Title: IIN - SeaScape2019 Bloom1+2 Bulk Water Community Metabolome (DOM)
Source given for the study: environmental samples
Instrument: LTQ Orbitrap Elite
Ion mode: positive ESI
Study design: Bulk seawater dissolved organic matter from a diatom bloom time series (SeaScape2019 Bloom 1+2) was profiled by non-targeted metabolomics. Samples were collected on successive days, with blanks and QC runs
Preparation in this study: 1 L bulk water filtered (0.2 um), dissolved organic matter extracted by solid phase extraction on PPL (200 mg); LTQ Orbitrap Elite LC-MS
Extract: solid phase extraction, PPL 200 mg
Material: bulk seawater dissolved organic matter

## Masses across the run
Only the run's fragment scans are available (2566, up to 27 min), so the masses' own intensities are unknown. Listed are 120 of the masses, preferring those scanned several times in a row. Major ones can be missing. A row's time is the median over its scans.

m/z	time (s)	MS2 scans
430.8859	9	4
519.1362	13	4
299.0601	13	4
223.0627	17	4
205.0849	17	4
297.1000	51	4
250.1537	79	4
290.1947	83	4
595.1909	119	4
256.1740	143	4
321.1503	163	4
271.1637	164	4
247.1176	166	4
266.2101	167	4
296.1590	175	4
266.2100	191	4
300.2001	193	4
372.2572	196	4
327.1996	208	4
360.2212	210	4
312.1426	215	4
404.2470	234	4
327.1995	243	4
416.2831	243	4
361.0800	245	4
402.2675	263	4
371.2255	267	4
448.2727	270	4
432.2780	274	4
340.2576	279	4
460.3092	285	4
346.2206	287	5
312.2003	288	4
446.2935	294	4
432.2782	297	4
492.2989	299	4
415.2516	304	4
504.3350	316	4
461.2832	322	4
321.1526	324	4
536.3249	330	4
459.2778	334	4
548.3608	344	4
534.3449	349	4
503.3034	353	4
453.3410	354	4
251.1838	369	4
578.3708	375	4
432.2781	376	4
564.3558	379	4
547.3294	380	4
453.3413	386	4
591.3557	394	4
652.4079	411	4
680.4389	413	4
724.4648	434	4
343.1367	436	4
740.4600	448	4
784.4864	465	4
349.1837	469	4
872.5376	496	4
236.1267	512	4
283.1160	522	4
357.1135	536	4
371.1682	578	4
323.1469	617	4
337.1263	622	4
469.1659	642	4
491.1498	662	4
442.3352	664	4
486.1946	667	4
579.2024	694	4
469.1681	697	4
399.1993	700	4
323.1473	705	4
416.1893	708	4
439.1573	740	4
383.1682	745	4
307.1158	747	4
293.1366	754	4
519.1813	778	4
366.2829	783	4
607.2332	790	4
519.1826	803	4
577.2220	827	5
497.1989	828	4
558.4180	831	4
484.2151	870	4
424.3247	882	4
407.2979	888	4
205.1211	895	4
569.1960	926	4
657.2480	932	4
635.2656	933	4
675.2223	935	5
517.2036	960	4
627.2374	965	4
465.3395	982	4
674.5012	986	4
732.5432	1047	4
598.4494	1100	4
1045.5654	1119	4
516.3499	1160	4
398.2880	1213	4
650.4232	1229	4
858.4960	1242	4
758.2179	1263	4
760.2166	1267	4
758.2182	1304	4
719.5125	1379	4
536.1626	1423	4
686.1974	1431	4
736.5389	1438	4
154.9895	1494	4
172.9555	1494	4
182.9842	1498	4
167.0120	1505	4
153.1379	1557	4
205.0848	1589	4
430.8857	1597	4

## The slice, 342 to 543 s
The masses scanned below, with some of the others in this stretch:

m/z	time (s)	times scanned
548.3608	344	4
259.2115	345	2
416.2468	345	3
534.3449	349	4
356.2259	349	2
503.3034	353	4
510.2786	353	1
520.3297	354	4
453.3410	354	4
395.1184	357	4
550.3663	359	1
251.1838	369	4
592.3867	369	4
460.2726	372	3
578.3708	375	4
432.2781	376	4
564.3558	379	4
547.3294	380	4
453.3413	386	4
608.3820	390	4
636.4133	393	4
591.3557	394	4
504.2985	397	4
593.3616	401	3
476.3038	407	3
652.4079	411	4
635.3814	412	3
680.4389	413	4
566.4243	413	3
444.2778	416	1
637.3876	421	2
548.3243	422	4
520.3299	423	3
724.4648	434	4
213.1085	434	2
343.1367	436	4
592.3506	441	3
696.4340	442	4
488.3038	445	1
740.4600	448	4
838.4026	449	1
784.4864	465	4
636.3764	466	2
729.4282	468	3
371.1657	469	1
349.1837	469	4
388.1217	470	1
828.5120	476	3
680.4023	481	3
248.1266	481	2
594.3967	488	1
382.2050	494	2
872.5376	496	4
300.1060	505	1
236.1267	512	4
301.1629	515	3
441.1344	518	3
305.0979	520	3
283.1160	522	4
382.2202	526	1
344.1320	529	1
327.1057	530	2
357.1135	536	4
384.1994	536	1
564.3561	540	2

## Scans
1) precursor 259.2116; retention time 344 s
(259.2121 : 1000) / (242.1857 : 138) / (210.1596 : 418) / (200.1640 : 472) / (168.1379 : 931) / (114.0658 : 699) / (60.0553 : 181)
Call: C12H27N4O2+; most likely C12H26N4O2 as [M+H]+. No structure assigned. Class: Carboxylic acids and derivatives.
Fragment ions:
- m/z 114.0658 C4H8N3O+ (C8H19NO lost)
- m/z 168.1379 C10H18NO+ (C2H9N3O lost)
- m/z 200.1640 C11H22NO2+ (CH5N3 lost)
- m/z 210.1596 C11H20N3O+
- m/z 242.1857 C12H24N3O2+ (NH3 lost)
- m/z 259.2121 C12H27N4O2+ precursor

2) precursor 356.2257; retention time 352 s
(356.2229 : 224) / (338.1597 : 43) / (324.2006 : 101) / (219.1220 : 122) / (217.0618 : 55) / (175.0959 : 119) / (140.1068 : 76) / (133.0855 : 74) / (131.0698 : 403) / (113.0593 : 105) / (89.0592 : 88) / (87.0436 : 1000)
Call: C15H34NO8+; most likely C15H30O8 as [M+NH4]+. No structure assigned.
Fragment ions:
- m/z 87.0436 C4H7O2+
- m/z 89.0592 C4H9O2+
- m/z 113.0593 C6H9O2+
- m/z 131.0698 C6H11O3+
- m/z 133.0855 C6H13O3+
- m/z 175.0959 C8H15O4+
- m/z 324.2006 C14H30NO7+ (CH4O lost)
- m/z 356.2229 C15H34NO8+ precursor

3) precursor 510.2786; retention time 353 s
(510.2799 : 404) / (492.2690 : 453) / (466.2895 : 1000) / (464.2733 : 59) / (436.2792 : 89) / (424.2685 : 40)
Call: Neutral losses: H2O to 492.2690, CO2 to 466.2895. Ranked ion formulas (unconfirmed): C25H40N3O8+, score 0.82. If right, neutral C25H39N3O8, [M+H]+. Assuming C25H40N3O8+: fragments: 492.2690 C25H38N3O7+, 466.2895 C24H40N3O6+, 464.2733 C24H38N3O6+, 436.2792 C23H38N3O5+, 424.2685 C23H38NO6+.

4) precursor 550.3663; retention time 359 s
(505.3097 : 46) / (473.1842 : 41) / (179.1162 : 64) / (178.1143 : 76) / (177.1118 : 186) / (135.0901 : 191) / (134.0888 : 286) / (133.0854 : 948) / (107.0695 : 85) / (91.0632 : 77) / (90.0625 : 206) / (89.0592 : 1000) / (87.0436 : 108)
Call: Low-mass fragments fit 133.0854 C6H13O3+, 107.0695 C4H11O3+, 89.0592 C4H9O2+, 87.0436 C4H7O2+.

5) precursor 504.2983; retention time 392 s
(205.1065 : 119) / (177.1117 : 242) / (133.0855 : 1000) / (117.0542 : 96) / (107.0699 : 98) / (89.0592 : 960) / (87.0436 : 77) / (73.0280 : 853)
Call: C21H46NO12+; most likely C21H42O12 as [M+NH4]+. No structure assigned. Class: Carboxylic acids and derivatives.
Fragment ions:
- m/z 73.0280 C3H5O2+
- m/z 87.0436 C4H7O2+
- m/z 89.0592 C4H9O2+
- m/z 107.0699 C4H11O3+
- m/z 117.0542 C5H9O3+
- m/z 133.0855 C6H13O3+
- m/z 177.1117 C8H17O4+
- m/z 205.1065 C9H17O5+

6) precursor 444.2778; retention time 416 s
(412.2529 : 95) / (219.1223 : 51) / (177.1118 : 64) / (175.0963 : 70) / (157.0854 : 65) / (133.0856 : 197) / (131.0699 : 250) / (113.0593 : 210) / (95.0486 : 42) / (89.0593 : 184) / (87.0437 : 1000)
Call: C19H42NO10+; most likely C19H38O10 as [M+NH4]+. No structure assigned. Class: Organooxygen compounds.
Fragment ions:
- m/z 87.0437 C4H7O2+
- m/z 89.0593 C4H9O2+
- m/z 95.0486 C6H7O+
- m/z 113.0593 C6H9O2+
- m/z 131.0699 C6H11O3+
- m/z 133.0856 C6H13O3+
- m/z 157.0854 C8H13O3+
- m/z 175.0963 C8H15O4+
- m/z 177.1118 C8H17O4+
- m/z 219.1223 C10H19O5+
- m/z 412.2529 C18H38NO9+ (CH4O lost)

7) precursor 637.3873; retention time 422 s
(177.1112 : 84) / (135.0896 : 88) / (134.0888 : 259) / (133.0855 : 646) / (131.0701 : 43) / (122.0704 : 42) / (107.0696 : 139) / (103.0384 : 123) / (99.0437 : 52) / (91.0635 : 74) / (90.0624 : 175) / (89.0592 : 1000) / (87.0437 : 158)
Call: Low-mass fragments fit 133.0855 C6H13O3+, 107.0696 C4H11O3+, 103.0384 C4H7O3+, 99.0437 C5H7O2+, 89.0592 C4H9O2+, 87.0437 C4H7O2+. Ranked ion formulas (unconfirmed): C30H57N2O12+, score 0.32.

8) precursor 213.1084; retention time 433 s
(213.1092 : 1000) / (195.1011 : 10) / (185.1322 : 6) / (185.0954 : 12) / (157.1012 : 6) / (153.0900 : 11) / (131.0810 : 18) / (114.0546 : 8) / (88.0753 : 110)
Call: No annotation.

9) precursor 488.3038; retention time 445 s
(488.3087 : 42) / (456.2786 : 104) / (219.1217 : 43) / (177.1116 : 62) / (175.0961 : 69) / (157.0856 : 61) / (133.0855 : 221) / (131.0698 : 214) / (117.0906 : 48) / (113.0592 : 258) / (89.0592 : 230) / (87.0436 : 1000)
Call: C21H46NO11+; most likely C21H42O11 as [M+NH4]+. No structure assigned.
Candidates, with the chance of each:
- OCCOCCOCCOCCOCCOCCOCCOCCOCCOCC1CO1 as [M+NH4]+ 11%
- COCCOCCOCCOCCOCCOCCOCCOCCOCCC(=O)OC as [M+NH4]+ 9%
- NCOCCOCCOCCOCCOCCOCCOCCOCCOCCOCCO as [M+H]+ 5%
- something else 75%
Fragment ions:
- m/z 87.0436 C4H7O2+
- m/z 89.0592 C4H9O2+
- m/z 113.0592 C6H9O2+
- m/z 117.0906 C6H13O2+
- m/z 131.0698 C6H11O3+
- m/z 133.0855 C6H13O3+
- m/z 157.0856 C8H13O3+
- m/z 175.0961 C8H15O4+
- m/z 177.1116 C8H17O4+
- m/z 219.1217 C10H19O5+
- m/z 456.2786 C20H42NO10+ (CH4O lost)
- m/z 488.3087 C21H46NO11+ precursor

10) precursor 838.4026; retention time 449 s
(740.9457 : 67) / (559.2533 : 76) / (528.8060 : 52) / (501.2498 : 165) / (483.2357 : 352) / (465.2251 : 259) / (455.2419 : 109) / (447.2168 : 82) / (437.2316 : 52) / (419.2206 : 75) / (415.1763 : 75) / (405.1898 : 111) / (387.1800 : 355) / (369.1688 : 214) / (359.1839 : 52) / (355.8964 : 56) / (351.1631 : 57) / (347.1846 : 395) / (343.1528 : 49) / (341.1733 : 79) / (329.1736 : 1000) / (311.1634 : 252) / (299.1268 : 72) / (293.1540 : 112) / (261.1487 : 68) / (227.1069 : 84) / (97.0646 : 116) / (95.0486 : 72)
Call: Low-mass fragments fit 97.0646 C6H9O+, 95.0486 C6H7O+.

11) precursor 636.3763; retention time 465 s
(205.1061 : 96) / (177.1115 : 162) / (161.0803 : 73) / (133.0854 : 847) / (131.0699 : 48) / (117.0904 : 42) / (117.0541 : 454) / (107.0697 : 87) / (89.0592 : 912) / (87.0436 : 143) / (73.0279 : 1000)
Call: C27H58NO15+; most likely C27H54O15 as [M+NH4]+. No structure assigned. Class: Carboxylic acids and derivatives.
Candidates for C27H54O15 [M+NH4]+, with the chance of each:
- O=C(O)CCOCCOCCOCCOCCOCCOCCOCCOCCOCCOCCOCCOCCO 16%
- O=COCCOCCOCCOCCOCCOCCOCCOCCOCCOCCOCCOCCOCCO (in silico) 11%
- COC(=O)COCCOCCOCCOCCOCCOCCOCCOCCOCCOCCOCCOCCO 7%
- something else 66%
Fragment ions:
- m/z 73.0279 C3H5O2+
- m/z 87.0436 C4H7O2+
- m/z 89.0592 C4H9O2+
- m/z 107.0697 C4H11O3+
- m/z 117.0541 C5H9O3+
- m/z 117.0904 C6H13O2+
- m/z 131.0699 C6H11O3+
- m/z 133.0854 C6H13O3+
- m/z 161.0803 C7H13O4+
- m/z 177.1115 C8H17O4+
- m/z 205.1061 C9H17O5+

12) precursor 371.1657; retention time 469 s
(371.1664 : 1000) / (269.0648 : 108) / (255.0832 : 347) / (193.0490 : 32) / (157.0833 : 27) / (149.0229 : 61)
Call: C16H28NaO8+; most likely C16H28O8 as [M+Na]+. No structure assigned.
Candidates for C16H28O8 [M+Na]+, with the chance of each:
- bis[2-(2-ethoxyethoxy)ethyl] (E)-but-2-enedioate, CCOCCOCCOC(=O)C=CC(=O)OCCOCCOCC 11%
- bis(2,2-diethoxyethyl) (Z)-but-2-enedioate, CCOC(COC(=O)C=CC(=O)OCC(OCC)OCC)OCC 8%
- CCC(CO)(CO)COC(=O)C=CC(=O)OCC(CC)(CO)CO (in silico) 6%
- bis[3-(3-hydroxypropoxy)propyl] (E)-but-2-enedioate, O=C(C=CC(=O)OCCCOCCCO)OCCCOCCCO 5%
- bis(1,3-dimethoxy-2-methylpropan-2-yl) (Z)-but-2-enedioate, COCC(C)(COC)OC(=O)C=CC(=O)OC(C)(COC)COC 3%
- something else 67%
Fragment ions:
- m/z 149.0229 C8H5O3+
- m/z 157.0833 C6H14NaO3+
- m/z 193.0490 C10H9O4+
- m/z 255.0832 C10H16NaO6+ (C6H12O2 lost)
- m/z 371.1664 C16H28NaO8+ precursor

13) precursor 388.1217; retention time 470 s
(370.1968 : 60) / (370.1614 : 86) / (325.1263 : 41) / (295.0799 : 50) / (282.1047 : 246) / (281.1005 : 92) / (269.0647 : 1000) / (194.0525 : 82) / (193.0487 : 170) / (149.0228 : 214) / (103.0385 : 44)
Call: C16H22NO10+; most likely C16H18O10 as [M+NH4]+. No structure assigned.
Fragment ions:
- m/z 103.0385 C4H7O3+
- m/z 149.0228 C8H5O3+
- m/z 193.0487 C10H9O4+ (C6H13NO6 lost)
- m/z 269.0647 C12H13O7+ (C4H9NO3 lost)
- m/z 281.1005 C14H17O6+ (C2H5NO4 lost)
- m/z 295.0799 C14H15O7+ (C2H7NO3 lost)

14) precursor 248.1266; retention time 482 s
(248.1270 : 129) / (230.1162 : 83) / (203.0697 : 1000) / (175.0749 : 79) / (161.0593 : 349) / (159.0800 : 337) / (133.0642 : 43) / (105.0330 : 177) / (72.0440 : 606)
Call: C14H18NO3+; most likely C14H17NO3 as [M+H]+. No structure assigned.
Fragment ions:
- m/z 72.0440 C3H6NO+ (C11H12O2 lost)
- m/z 105.0330 C7H5O+ (C7H13NO2 lost)
- m/z 133.0642 C9H9O+ (C5H9NO2 lost)
- m/z 159.0800 C11H11O+ (C3H7NO2 lost)
- m/z 161.0593 C10H9O2+ (C4H9NO lost)
- m/z 175.0749 C11H11O2+ (C3H7NO lost)
- m/z 203.0697 C12H11O3+ (C2H7N lost)
- m/z 230.1162 C14H16NO2+ (H2O lost)
- m/z 248.1270 C14H18NO3+ precursor

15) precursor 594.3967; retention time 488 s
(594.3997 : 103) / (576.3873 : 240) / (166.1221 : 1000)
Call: Composition C33H56NO8+; not identified further.
Fragment ions:
- m/z 166.1221 C10H16NO+
- m/z 576.3873 C33H54NO7+ (H2O lost)
- m/z 594.3997 C33H56NO8+ precursor

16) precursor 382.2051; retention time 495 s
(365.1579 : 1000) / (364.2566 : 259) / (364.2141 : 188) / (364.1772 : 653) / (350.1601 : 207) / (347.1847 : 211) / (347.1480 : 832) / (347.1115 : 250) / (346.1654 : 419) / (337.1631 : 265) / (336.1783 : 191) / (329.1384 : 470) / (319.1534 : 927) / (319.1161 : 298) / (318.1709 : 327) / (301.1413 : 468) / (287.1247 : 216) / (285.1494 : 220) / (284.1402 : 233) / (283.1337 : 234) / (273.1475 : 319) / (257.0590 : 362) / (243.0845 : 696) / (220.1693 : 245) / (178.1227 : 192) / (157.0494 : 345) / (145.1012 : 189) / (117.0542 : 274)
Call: Low-mass fragments fit 157.0494 C7H9O4+, 117.0542 C5H9O3+.

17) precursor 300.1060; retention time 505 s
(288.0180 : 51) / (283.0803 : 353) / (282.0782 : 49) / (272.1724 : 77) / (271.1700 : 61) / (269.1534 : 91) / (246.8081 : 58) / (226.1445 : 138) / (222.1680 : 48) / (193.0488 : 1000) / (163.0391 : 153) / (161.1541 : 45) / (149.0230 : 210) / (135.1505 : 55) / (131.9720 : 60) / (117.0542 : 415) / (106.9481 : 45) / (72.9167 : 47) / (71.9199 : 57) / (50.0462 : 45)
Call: Composition C13H18NO7+; not identified further. This ion alone may not settle the call.
Fragment ions:
- m/z 117.0542 C5H9O3+ (C8H9NO4 lost)
- m/z 149.0230 C8H5O3+ (C5H13NO4 lost)
- m/z 163.0391 C9H7O3+ (C4H11NO4 lost)
- m/z 193.0488 C10H9O4+ (C3H9NO3 lost)
- m/z 283.0803 C13H15O7+ (NH3 lost)

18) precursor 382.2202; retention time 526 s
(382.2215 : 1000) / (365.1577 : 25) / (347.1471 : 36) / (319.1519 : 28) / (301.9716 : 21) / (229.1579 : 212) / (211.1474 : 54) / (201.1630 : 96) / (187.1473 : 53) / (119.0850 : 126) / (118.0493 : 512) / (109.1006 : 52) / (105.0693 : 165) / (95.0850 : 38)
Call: Ion formula probably C20H32NO6+.
Fragment ions:
- m/z 95.0850 C7H11+
- m/z 105.0693 C8H9+
- m/z 109.1006 C8H13+
- m/z 118.0493 C4H8NO3+
- m/z 119.0850 C9H11+
- m/z 187.1473 C14H19+ (C6H13NO6 lost)
- m/z 201.1630 C15H21+ (C5H11NO6 lost)
- m/z 229.1579 C16H21O+ (C4H11NO5 lost)
- m/z 319.1519 C18H23O5+
- m/z 382.2215 C20H32NO6+ precursor

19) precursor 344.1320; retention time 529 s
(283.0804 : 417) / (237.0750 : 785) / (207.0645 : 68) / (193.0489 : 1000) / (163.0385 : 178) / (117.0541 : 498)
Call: C15H22NO8+; most likely C15H18O8 as [M+NH4]+. No structure assigned.
Fragment ions:
- m/z 117.0541 C5H9O3+
- m/z 163.0385 C9H7O3+ (C6H15NO5 lost)
- m/z 193.0489 C10H9O4+ (C5H13NO4 lost)
- m/z 207.0645 C11H11O4+ (C4H11NO4 lost)
- m/z 237.0750 C12H13O5+ (C3H9NO3 lost)
- m/z 283.0804 C13H15O7+ (C2H7NO lost)

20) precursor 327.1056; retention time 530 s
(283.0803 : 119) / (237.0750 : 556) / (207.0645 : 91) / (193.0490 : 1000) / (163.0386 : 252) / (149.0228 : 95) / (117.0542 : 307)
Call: Comes out with scan 19, and the two masses fit one molecule, C15H18O8, as [M+NH4]+ there and [M+H]+ here. So this ion is probably C15H19O8+.
Fragment ions:
- m/z 117.0542 C5H9O3+
- m/z 149.0228 C8H5O3+ (C7H14O5 lost)
- m/z 163.0386 C9H7O3+ (C6H12O5 lost)
- m/z 193.0490 C10H9O4+ (C5H10O4 lost)
- m/z 207.0645 C11H11O4+ (C4H8O4 lost)
- m/z 237.0750 C12H13O5+ (C3H6O3 lost)
- m/z 283.0803 C13H15O7+ (C2H4O lost)

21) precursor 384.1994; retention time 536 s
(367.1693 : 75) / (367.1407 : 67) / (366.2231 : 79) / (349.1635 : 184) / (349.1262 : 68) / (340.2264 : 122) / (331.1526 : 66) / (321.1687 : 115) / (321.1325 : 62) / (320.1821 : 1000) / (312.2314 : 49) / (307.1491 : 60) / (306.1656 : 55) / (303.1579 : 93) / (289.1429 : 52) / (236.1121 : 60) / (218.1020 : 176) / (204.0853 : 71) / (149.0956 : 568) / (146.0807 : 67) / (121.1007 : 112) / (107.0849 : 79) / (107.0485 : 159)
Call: Ion formula probably C19H30NO7+.
Fragment ions:
- m/z 107.0485 C7H7O+
- m/z 107.0849 C8H11+
- m/z 121.1007 C9H13+
- m/z 146.0807 C6H12NO3+
- m/z 149.0956 C10H13O+
- m/z 204.0853 C8H14NO5+ (C11H16O2 lost)
- m/z 218.1020 C9H16NO5+ (C10H14O2 lost)
- m/z 236.1121 C9H18NO6+ (C10H12O lost)
- m/z 289.1429 C17H21O4+
- m/z 303.1579 C18H23O4+
- m/z 321.1325 C17H21O6+
- m/z 321.1687 C18H25O5+ (CH5NO2 lost)
- m/z 331.1526 C19H23O5+ (2 H2O + NH3 lost)
- m/z 349.1635 C19H25O6+ (H2O + NH3 lost)

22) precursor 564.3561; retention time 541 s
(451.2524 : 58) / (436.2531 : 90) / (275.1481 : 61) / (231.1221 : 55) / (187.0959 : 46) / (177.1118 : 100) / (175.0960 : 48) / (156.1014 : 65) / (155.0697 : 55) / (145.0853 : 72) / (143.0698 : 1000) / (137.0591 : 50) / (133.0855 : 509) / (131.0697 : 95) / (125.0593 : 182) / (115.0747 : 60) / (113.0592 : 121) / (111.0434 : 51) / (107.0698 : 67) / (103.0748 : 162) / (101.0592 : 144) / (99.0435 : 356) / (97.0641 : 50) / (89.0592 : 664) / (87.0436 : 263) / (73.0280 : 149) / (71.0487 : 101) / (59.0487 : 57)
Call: C24H54NO13+; most likely C24H50O13 as [M+NH4]+. No structure assigned. Class: Organooxygen compounds.
Candidates for C24H50O13 [M+NH4]+, with the chance of each:
- dodecaethylene glycol, OCCOCCOCCOCCOCCOCCOCCOCCOCCOCCOCCOCCO 20%
- something else 80%
Fragment ions:
- m/z 59.0487 C3H7O+
- m/z 71.0487 C4H7O+
- m/z 73.0280 C3H5O2+
- m/z 87.0436 C4H7O2+
- m/z 89.0592 C4H9O2+
- m/z 97.0641 C6H9O+
- m/z 99.0435 C5H7O2+
- m/z 101.0592 C5H9O2+
- m/z 103.0748 C5H11O2+
- m/z 107.0698 C4H11O3+
- m/z 111.0434 C6H7O2+
- m/z 113.0592 C6H9O2+
- m/z 115.0747 C6H11O2+
- m/z 125.0593 C7H9O2+
- m/z 131.0697 C6H11O3+
- m/z 133.0855 C6H13O3+
- m/z 137.0591 C8H9O2+
- m/z 143.0698 C7H11O3+
- m/z 145.0853 C7H13O3+
- m/z 155.0697 C8H11O3+
- m/z 156.1014 C8H14NO2+
- m/z 175.0960 C8H15O4+
- m/z 177.1118 C8H17O4+
- m/z 187.0959 C9H15O4+
- m/z 231.1221 C11H19O5+
- m/z 275.1481 C13H23O6+
- m/z 451.2524 C21H39O10+

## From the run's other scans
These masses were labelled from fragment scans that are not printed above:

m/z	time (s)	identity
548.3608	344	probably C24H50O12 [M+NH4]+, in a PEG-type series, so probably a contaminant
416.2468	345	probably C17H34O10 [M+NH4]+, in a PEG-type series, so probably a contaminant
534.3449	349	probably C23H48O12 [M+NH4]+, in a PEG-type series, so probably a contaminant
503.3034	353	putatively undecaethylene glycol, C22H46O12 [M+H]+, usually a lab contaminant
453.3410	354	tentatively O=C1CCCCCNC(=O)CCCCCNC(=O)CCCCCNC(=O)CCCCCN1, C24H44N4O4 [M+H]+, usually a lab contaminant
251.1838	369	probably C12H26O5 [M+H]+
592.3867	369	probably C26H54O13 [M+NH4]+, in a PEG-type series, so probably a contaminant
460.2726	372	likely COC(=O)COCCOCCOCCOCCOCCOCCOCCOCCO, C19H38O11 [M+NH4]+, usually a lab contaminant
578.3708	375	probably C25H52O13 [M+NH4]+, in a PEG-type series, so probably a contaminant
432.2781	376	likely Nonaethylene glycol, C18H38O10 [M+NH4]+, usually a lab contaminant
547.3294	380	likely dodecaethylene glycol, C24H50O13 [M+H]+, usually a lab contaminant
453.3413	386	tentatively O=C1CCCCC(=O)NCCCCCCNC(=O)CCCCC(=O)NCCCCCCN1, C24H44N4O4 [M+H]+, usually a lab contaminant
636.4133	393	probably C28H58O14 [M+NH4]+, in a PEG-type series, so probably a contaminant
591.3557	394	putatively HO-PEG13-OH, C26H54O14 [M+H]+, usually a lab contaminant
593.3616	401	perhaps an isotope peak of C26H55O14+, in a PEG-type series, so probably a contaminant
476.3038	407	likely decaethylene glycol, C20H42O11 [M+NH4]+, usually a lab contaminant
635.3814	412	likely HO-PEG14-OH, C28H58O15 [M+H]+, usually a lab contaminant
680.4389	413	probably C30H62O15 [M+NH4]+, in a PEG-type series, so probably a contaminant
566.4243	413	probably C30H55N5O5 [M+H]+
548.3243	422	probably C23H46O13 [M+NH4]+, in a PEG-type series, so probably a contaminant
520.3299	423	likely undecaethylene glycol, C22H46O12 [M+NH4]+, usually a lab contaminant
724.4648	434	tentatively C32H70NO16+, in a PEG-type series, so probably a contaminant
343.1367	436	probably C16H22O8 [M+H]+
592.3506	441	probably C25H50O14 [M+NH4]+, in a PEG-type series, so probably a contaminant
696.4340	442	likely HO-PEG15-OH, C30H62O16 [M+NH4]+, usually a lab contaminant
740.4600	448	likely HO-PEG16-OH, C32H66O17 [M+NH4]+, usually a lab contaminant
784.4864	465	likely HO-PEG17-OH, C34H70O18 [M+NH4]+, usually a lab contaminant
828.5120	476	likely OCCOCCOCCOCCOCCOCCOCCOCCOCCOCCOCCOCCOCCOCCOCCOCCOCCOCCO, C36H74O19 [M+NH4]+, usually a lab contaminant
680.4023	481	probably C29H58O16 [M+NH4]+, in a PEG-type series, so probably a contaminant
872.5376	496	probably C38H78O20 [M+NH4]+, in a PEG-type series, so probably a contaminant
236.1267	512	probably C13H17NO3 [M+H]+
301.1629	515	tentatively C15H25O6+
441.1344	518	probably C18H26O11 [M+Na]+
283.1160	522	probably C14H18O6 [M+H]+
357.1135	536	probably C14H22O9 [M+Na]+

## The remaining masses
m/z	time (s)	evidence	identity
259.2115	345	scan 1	probably C12H26N4O2 [M+H]+
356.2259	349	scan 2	probably C15H30O8 [M+NH4]+
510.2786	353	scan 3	unlabelled
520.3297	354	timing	probably [M+NH4]+ of the molecule that gives 503.3034 (putatively undecaethylene glycol), usually a lab contaminant
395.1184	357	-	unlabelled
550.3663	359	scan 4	unlabelled
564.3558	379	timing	probably [M+NH4]+ of the molecule that gives 547.3294 (likely dodecaethylene glycol), usually a lab contaminant
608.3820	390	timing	probably [M+NH4]+ of the molecule that gives 591.3557 (putatively HO-PEG13-OH), usually a lab contaminant
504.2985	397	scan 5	probably C21H42O12 [M+NH4]+, in a PEG-type series, so probably a contaminant
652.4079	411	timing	probably [M+NH4]+ of the molecule that gives 635.3814 (likely HO-PEG14-OH), usually a lab contaminant
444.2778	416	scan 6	probably C19H38O10 [M+NH4]+
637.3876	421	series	probably an ethoxylated polymer, in a series 44.026 Da apart in neutral mass
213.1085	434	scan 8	unlabelled
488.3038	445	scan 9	probably C21H42O11 [M+NH4]+
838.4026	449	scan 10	unlabelled
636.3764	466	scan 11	probably C27H54O15 [M+NH4]+, in a PEG-type series, so probably a contaminant
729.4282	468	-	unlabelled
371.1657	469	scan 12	probably C16H28O8 [M+Na]+
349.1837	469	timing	probably [M+H]+ of the molecule that gives 371.1657 (C16H28O8)
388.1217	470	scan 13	probably C16H18O10 [M+NH4]+
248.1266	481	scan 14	probably C14H17NO3 [M+H]+
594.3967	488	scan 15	C33H56NO8+
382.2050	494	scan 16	unlabelled
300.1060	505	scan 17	probably C13H18NO7+
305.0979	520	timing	probably [M+Na]+ of the molecule that gives 283.1160 (C14H18O6)
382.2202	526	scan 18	tentatively C20H32NO6+
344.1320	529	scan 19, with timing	probably [M+NH4]+ of the molecule that gives 327.1057 (C15H18O8)
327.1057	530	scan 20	probably C15H18O8 [M+H]+
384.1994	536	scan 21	tentatively C19H30NO7+
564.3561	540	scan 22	probably C24H50O13 [M+NH4]+, in a PEG-type series, so probably a contaminant

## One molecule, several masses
- At 353 s, 2 masses probably come from one molecule, putatively undecaethylene glycol (C22H46O12), usually a lab contaminant: 503.3034 [M+H]+ and 520.3297 [M+NH4]+.
- At 380 s, 2 masses probably come from one molecule, likely dodecaethylene glycol (C24H50O13), usually a lab contaminant: 547.3294 [M+H]+ and 564.3558 [M+NH4]+.
- At 394 s, 2 masses probably come from one molecule, putatively HO-PEG13-OH (C26H54O14), usually a lab contaminant: 591.3557 [M+H]+ and 608.3820 [M+NH4]+.
- At 412 s, 2 masses probably come from one molecule, likely HO-PEG14-OH (C28H58O15), usually a lab contaminant: 635.3814 [M+H]+ and 652.4079 [M+NH4]+.
- At 469 s, 2 masses probably come from one molecule, C16H28O8: 371.1657 [M+Na]+ and 349.1837 [M+H]+.
- At 522 s, 2 masses probably come from one molecule, C14H18O6: 283.1160 [M+H]+ and 305.0979 [M+Na]+.
- At 530 s, 2 masses probably come from one molecule, C15H18O8: 327.1057 [M+H]+ and 344.1320 [M+NH4]+.